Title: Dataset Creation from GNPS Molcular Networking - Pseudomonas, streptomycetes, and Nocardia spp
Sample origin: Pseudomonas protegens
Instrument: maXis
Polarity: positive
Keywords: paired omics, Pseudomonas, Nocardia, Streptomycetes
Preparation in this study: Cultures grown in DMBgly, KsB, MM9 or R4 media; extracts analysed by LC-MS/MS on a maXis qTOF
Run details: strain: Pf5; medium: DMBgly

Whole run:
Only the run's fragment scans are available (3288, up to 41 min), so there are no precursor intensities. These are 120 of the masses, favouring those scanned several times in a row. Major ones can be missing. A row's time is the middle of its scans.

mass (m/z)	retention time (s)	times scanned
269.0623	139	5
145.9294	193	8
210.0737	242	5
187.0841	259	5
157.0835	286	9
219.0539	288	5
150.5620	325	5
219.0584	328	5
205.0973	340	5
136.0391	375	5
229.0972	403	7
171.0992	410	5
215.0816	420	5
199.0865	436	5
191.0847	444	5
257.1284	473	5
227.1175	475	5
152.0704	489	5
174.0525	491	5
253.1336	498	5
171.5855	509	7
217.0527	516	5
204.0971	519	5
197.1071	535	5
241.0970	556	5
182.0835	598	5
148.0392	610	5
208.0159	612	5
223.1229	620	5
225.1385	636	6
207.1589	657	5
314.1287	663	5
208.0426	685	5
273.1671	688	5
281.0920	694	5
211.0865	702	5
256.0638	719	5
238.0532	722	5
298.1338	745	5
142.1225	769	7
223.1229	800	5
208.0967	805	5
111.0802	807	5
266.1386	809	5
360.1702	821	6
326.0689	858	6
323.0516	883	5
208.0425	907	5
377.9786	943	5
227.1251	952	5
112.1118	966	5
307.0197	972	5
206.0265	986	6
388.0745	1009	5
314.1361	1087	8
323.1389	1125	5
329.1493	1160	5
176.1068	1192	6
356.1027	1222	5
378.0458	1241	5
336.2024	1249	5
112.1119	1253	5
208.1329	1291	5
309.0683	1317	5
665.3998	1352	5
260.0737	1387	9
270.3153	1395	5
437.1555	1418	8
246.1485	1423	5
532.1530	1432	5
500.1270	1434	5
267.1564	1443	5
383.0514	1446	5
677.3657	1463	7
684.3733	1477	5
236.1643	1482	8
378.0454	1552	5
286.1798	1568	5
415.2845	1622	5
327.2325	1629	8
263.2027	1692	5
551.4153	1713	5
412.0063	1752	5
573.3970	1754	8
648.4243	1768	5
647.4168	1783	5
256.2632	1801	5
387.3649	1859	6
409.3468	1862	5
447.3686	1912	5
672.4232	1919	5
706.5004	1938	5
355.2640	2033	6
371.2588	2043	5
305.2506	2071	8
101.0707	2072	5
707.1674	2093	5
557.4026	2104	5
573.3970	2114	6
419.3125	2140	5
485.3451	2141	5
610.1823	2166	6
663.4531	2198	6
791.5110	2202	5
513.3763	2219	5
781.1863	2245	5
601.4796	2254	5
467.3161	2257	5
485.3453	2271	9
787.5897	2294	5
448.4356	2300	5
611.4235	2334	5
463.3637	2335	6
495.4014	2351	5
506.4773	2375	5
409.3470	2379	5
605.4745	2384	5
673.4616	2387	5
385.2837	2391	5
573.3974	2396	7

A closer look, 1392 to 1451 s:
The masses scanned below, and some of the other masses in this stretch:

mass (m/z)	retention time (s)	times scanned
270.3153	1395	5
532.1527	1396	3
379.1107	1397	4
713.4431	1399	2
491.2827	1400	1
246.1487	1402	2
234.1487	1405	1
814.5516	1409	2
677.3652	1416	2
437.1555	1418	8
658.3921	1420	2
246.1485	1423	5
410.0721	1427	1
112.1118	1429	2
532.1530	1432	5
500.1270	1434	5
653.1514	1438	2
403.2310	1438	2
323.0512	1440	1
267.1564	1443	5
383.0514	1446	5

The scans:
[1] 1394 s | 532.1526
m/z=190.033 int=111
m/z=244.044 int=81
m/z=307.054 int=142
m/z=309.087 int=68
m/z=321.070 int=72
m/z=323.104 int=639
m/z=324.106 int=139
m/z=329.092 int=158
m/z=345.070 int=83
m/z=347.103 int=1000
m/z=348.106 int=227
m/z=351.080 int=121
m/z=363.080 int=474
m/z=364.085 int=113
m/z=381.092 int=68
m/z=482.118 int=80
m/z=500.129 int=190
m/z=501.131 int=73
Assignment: Precursor loses CH4O to 500.129. Formula candidates: C28H26N3O6S+ 0.15. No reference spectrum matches.

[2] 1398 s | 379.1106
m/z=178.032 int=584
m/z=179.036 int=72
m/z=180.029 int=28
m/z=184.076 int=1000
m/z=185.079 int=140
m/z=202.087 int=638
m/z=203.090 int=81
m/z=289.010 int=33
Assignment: Formula candidates: C15H20N2NaO8+ 0.21. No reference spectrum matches.

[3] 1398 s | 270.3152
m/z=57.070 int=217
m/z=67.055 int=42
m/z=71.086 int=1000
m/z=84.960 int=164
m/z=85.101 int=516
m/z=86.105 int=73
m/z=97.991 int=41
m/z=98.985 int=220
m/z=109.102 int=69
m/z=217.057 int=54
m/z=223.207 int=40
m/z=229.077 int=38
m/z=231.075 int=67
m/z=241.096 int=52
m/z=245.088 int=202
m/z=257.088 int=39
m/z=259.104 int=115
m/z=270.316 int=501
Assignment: Composition C18H40N+; not identified further. Confidence 1.00. Class: Organonitrogen compounds.
Assigned peaks:
270.316 C18H40N+ (precursor)
85.101 C6H13+
71.086 C5H11+
57.070 C4H9+

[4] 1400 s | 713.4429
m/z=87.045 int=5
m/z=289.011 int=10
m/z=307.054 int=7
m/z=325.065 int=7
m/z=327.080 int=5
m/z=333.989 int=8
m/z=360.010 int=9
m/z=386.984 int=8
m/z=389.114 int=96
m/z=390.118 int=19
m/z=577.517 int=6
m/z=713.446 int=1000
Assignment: Ion formula probably C36H66NaO12+. This ion alone may not settle the call.

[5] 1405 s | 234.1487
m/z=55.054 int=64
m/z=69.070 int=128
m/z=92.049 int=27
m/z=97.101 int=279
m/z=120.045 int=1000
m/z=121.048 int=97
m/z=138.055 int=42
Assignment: Composition C14H20NO2+; not identified further. Confidence 0.99. Class: Benzene and substituted derivatives.
Assigned peaks:
138.055 C7H8NO2+ (loss of C7H12)
120.045 C7H6NO+
97.101 C7H13+
69.070 C5H9+
55.054 C4H7+

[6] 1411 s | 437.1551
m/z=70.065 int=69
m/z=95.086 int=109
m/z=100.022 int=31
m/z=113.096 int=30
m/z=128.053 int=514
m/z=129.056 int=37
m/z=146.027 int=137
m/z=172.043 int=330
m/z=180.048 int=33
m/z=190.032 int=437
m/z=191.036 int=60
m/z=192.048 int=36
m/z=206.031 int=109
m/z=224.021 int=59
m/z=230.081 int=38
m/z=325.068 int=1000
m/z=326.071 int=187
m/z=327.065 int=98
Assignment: Ion C21H29N2O4S2+, likely [M+H]+ of C21H28N2O4S2; structure open. Confidence 0.96. Class: Carboxylic acids and derivatives.
Assigned peaks:
325.068 C14H17N2O3S2+
224.021 C10H10NOS2+
206.031 C7H12NO2S2+
190.032 C10H8NOS+
172.043 C7H10NO2S+
146.027 C5H8NO2S+
128.053 C6H10NS+
95.086 C7H11+
70.065 C4H8N+

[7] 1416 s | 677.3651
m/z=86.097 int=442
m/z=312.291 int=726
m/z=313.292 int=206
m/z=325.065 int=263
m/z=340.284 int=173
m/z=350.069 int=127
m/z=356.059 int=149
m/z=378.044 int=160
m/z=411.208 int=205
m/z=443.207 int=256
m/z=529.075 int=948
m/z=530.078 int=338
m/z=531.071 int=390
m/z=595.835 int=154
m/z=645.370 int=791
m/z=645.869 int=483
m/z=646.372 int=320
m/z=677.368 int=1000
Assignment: Low-mass fragments fit 86.097 C5H12N+. Possible markers: 86.097 (leucine or isoleucine immonium). Formula: undetermined. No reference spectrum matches.

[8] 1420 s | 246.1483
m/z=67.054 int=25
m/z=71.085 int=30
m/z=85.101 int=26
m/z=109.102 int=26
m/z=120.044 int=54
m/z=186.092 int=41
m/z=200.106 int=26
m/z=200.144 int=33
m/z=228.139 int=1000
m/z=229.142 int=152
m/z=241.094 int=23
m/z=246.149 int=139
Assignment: Ion C15H20NO2+, likely [M+H]+ of C15H19NO2; structure open. Confidence 0.88.
Assigned peaks:
246.149 C15H20NO2+ (precursor)
228.139 C15H18NO+ (loss of H2O)
186.092 C12H12NO+ (loss of C3H8O)
120.044 C7H6NO+

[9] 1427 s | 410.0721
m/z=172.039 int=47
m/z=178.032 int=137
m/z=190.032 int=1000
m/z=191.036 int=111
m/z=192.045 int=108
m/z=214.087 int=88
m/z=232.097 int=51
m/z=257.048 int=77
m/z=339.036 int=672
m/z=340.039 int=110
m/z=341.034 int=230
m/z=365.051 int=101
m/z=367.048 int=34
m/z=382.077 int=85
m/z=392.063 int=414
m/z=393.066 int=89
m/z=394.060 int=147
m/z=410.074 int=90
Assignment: Precursor loses H2O to 392.063. Formula candidates: C18H20NO6S2+ 0.18. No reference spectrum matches.

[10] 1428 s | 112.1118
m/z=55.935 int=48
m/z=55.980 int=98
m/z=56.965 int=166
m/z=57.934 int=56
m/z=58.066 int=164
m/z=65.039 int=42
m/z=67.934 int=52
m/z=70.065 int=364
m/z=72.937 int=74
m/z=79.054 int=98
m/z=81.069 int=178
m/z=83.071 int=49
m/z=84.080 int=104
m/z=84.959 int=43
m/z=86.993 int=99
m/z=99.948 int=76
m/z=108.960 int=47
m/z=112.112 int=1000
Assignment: Ion C7H14N+, likely [M+H]+ of C7H13N; structure open.

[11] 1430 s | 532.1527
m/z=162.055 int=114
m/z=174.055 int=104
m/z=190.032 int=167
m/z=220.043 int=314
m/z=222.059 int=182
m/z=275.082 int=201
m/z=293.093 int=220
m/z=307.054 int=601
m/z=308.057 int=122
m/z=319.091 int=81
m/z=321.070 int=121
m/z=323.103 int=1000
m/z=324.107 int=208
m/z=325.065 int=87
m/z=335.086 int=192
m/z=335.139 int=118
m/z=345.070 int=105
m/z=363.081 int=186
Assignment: Ion C28H26N3O6S+, likely [M+H]+ of C28H25N3O6S; structure open. Confidence 0.81. Class: Benzene and substituted derivatives.
Assigned peaks:
363.081 C20H15N2O3S+
345.070 C20H13N2O2S+
335.139 C20H19N2O3+
323.103 C18H15N2O4+
319.091 C19H15N2OS+
293.093 C17H13N2O3+
275.082 C17H11N2O2+
222.059 C11H12NO2S+
220.043 C11H10NO2S+
190.032 C10H8NOS+
174.055 C10H8NO2+
162.055 C9H8NO2+

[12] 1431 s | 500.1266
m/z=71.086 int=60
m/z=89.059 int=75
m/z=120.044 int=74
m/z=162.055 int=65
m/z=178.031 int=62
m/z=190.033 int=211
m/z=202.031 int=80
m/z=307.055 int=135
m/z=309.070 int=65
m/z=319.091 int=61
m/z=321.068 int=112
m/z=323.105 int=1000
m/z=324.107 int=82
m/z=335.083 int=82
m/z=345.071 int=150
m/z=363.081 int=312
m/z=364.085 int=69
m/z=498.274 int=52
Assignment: Ion C27H22N3O5S+, likely [M+H]+ of C27H21N3O5S; structure open. Confidence 0.79.
Assigned peaks:
363.081 C20H15N2O3S+
345.071 C20H13N2O2S+
323.105 C18H15N2O4+
321.068 C15H15NO5S+•
319.091 C19H15N2OS+
190.033 C10H8NOS+
162.055 C9H8NO2+
120.044 C7H6NO+
71.086 C5H11+

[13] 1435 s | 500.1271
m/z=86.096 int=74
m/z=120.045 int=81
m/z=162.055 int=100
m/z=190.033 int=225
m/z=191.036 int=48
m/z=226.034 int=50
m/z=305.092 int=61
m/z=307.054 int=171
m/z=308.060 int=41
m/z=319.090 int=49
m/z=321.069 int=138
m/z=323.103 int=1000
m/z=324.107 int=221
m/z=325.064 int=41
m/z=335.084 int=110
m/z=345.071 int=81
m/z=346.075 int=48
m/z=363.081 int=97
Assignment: Ion C27H22N3O5S+, likely [M+H]+ of C27H21N3O5S; structure open. Confidence 0.81.
Assigned peaks:
363.081 C20H15N2O3S+
346.075 C17H16NO5S+
323.103 C18H15N2O4+
319.090 C19H15N2OS+
305.092 C18H13N2O3+
190.033 C10H8NOS+
162.055 C9H8NO2+
120.045 C7H6NO+

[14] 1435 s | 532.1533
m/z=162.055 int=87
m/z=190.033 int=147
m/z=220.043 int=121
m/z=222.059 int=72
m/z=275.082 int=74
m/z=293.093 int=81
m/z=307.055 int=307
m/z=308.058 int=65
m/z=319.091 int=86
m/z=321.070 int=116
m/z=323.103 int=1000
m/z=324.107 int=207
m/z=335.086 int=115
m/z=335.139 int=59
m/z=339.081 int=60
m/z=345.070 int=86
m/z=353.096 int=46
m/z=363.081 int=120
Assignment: Ion C28H26N3O6S+, likely [M+H]+ of C28H25N3O6S; structure open. Confidence 0.81. Class: Benzene and substituted derivatives.
Assigned peaks:
363.081 C20H15N2O3S+
345.070 C20H13N2O2S+
335.139 C20H19N2O3+
323.103 C18H15N2O4+
319.091 C19H15N2OS+
293.093 C17H13N2O3+
275.082 C17H11N2O2+
222.059 C11H12NO2S+
220.043 C11H10NO2S+
190.033 C10H8NOS+
162.055 C9H8NO2+

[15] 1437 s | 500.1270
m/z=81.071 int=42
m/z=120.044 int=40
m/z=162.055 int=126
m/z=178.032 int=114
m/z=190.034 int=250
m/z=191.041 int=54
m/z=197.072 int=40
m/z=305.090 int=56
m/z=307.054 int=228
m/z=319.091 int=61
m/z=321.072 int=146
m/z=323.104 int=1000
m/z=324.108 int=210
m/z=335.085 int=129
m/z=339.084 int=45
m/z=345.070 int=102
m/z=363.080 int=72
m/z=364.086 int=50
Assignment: Ion C27H22N3O5S+, likely [M+H]+ of C27H21N3O5S; structure open. Confidence 0.80.
Assigned peaks:
363.080 C20H15N2O3S+
345.070 C20H13N2O2S+
339.084 C23H15OS+
335.085 C19H15N2O2S+
323.104 C18H15N2O4+
319.091 C19H15N2OS+
178.032 C9H8NOS+
162.055 C9H8NO2+
81.071 C6H9+

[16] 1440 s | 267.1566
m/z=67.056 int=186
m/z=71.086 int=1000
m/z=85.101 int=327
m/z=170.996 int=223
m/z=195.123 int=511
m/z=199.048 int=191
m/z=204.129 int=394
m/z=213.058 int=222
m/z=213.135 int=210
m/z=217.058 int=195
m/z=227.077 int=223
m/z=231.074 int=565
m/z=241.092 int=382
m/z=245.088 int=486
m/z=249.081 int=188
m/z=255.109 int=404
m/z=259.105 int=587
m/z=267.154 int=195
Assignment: Low-mass fragments fit 85.101 C6H13+, 71.086 C5H11+. Formula: undetermined. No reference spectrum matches.

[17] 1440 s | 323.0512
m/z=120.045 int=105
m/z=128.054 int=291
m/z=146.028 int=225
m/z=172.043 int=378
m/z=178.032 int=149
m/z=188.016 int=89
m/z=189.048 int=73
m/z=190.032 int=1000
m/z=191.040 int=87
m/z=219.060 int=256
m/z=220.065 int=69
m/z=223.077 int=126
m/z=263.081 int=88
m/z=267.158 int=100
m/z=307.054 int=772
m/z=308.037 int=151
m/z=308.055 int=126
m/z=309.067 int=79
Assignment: Ion C14H15N2O3S2+, likely [M+H]+ of C14H14N2O3S2; structure open. Confidence 0.90.
Assigned peaks:
219.060 C11H11N2OS+
190.032 C10H8NOS+
189.048 C10H9N2S+
188.016 C10H6NOS+
178.032 C9H8NOS+
172.043 C7H10NO2S+
146.028 C5H8NO2S+
128.054 C6H10NS+
120.045 C7H6NO+
Candidates for C14H14N2O3S2 [M+H]+, with the chance of each:
CN1C(C(=O)O)CSC1c1csc(-c2ccccc2O)n1 0.26
not listed 0.74

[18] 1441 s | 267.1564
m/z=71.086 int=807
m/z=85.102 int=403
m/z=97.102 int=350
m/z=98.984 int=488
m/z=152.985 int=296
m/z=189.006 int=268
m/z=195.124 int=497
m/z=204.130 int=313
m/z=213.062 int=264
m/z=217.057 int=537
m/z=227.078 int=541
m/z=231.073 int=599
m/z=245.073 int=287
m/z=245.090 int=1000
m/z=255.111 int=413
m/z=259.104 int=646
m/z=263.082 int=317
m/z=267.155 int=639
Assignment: Low-mass fragments fit 71.086 C5H11+. Formula: undetermined. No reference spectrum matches.

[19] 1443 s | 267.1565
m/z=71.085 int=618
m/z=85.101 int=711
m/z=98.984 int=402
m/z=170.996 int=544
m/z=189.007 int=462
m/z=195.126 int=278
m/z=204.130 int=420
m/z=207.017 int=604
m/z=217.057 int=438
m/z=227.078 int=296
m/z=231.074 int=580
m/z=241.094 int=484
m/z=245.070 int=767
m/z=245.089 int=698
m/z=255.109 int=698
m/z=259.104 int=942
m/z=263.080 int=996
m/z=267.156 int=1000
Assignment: Low-mass fragments fit 85.101 C6H13+, 71.085 C5H11+. Formula: undetermined. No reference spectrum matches.

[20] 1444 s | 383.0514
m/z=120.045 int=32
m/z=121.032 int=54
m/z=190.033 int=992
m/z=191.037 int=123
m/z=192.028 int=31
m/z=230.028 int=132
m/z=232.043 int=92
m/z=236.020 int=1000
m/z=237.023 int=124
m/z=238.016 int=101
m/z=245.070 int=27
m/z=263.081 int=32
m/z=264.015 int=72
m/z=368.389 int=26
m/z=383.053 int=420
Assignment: Ion C19H15N2O3S2+, likely [M+H]+ of C19H14N2O3S2; structure open. Confidence 0.86.
Assigned peaks:
264.015 C12H10NO2S2+
236.020 C11H10NOS2+
232.043 C12H10NO2S+
230.028 C12H8NO2S+
190.033 C10H8NOS+
Candidates for C19H14N2O3S2 [M+H]+, with the chance of each:
O=C1N=C(c2ccccc2O)SC1Cc1csc(-c2ccccc2O)n1 (in silico) 0.08
O=C1N=C(c2ccc(O)cc2)SC1Cc1csc(-c2ccc(O)cc2)n1 (in silico) 0.03
not listed 0.89

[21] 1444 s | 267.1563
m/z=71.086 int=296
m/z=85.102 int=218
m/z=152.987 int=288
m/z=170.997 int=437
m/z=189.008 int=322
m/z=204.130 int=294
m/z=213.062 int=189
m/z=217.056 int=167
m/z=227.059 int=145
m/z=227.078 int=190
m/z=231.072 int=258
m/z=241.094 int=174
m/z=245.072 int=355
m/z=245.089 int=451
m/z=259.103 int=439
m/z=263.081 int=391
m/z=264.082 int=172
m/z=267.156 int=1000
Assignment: Low-mass fragments fit 71.086 C5H11+. Formula: undetermined. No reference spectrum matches.

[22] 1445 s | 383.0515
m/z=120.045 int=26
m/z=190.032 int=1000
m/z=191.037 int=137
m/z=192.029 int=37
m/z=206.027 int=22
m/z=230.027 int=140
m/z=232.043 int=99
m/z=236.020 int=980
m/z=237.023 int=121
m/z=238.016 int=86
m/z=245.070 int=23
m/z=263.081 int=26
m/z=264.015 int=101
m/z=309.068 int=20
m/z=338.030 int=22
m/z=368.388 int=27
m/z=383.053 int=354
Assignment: Ion C19H15N2O3S2+, likely [M+H]+ of C19H14N2O3S2; structure open. Confidence 0.87.
Assigned peaks:
383.053 C19H15N2O3S2+ (precursor)
264.015 C12H10NO2S2+
236.020 C11H10NOS2+
232.043 C12H10NO2S+
230.027 C12H8NO2S+
190.032 C10H8NOS+
Candidates for C19H14N2O3S2 [M+H]+, with the chance of each:
O=C1N=C(c2ccccc2O)SC1Cc1csc(-c2ccccc2O)n1 (in silico) 0.08
O=C1N=C(c2ccc(O)cc2)SC1Cc1csc(-c2ccc(O)cc2)n1 (in silico) 0.03
not listed 0.89

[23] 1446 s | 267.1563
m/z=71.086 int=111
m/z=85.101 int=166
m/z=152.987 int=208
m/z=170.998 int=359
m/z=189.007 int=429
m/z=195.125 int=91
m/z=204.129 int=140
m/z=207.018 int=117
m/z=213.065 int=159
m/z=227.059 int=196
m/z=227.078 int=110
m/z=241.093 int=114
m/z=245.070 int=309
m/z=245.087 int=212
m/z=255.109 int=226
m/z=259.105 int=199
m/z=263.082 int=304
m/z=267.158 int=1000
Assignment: Low-mass fragments fit 85.101 C6H13+, 71.086 C5H11+. Formula: undetermined. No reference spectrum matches.

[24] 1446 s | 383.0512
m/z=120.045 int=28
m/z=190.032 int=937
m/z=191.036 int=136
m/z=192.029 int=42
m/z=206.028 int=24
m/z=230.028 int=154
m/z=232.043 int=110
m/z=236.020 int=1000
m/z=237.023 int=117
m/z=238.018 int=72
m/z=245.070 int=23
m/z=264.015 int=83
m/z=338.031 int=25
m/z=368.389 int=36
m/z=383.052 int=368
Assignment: Ion C19H15N2O3S2+, likely [M+H]+ of C19H14N2O3S2; structure open. Confidence 0.87.
Assigned peaks:
383.052 C19H15N2O3S2+ (precursor)
264.015 C12H10NO2S2+
236.020 C11H10NOS2+
232.043 C12H10NO2S+
230.028 C12H8NO2S+
190.032 C10H8NOS+
Candidates for C19H14N2O3S2 [M+H]+, with the chance of each:
O=C1N=C(c2ccccc2O)SC1Cc1csc(-c2ccccc2O)n1 (in silico) 0.08
O=C1N=C(c2ccc(O)cc2)SC1Cc1csc(-c2ccc(O)cc2)n1 (in silico) 0.03
not listed 0.89

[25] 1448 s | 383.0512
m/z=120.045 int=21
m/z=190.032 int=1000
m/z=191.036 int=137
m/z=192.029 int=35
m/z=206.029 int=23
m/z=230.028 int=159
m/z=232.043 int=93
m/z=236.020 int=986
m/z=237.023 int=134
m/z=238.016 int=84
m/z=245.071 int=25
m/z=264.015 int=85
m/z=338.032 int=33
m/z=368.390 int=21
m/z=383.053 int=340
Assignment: Ion C19H15N2O3S2+, likely [M+H]+ of C19H14N2O3S2; structure open. Confidence 0.87.
Assigned peaks:
264.015 C12H10NO2S2+
236.020 C11H10NOS2+
232.043 C12H10NO2S+
230.028 C12H8NO2S+
190.032 C10H8NOS+
Candidates for C19H14N2O3S2 [M+H]+, with the chance of each:
O=C1N=C(c2ccccc2O)SC1Cc1csc(-c2ccccc2O)n1 (in silico) 0.08
O=C1N=C(c2ccc(O)cc2)SC1Cc1csc(-c2ccc(O)cc2)n1 (in silico) 0.03
not listed 0.89

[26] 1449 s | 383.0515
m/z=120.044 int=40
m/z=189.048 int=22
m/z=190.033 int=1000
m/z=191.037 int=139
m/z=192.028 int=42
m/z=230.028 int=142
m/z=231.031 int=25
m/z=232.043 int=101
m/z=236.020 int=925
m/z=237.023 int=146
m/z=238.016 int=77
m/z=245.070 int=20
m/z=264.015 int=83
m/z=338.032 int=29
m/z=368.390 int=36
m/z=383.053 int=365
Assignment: Ion C19H15N2O3S2+, likely [M+H]+ of C19H14N2O3S2; structure open. Confidence 0.86.
Assigned peaks:
264.015 C12H10NO2S2+
236.020 C11H10NOS2+
232.043 C12H10NO2S+
230.028 C12H8NO2S+
190.033 C10H8NOS+
Candidates for C19H14N2O3S2 [M+H]+, with the chance of each:
O=C1N=C(c2ccccc2O)SC1Cc1csc(-c2ccccc2O)n1 (in silico) 0.08
O=C1N=C(c2ccc(O)cc2)SC1Cc1csc(-c2ccc(O)cc2)n1 (in silico) 0.03
not listed 0.89

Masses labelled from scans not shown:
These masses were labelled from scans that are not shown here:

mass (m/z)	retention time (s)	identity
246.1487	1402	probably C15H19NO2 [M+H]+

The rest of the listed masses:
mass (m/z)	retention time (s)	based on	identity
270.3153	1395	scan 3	C18H40N+
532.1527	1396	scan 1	unknown
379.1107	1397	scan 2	unknown
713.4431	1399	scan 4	tentatively C36H66NaO12+
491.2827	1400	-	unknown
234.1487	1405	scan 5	C14H20NO2+
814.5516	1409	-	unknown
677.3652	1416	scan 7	unknown
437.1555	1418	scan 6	probably C21H28N2O4S2 [M+H]+
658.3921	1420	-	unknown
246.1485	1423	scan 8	probably C15H19NO2 [M+H]+
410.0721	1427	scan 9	unknown
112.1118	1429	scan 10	probably C7H13N [M+H]+
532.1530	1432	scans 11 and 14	probably C28H25N3O6S [M+H]+
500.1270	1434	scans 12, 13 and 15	probably C27H21N3O5S [M+H]+
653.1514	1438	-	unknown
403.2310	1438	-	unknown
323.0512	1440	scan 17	probably C14H14N2O3S2 [M+H]+
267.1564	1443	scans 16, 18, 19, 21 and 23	unknown
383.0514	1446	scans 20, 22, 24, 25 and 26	probably C19H14N2O3S2 [M+H]+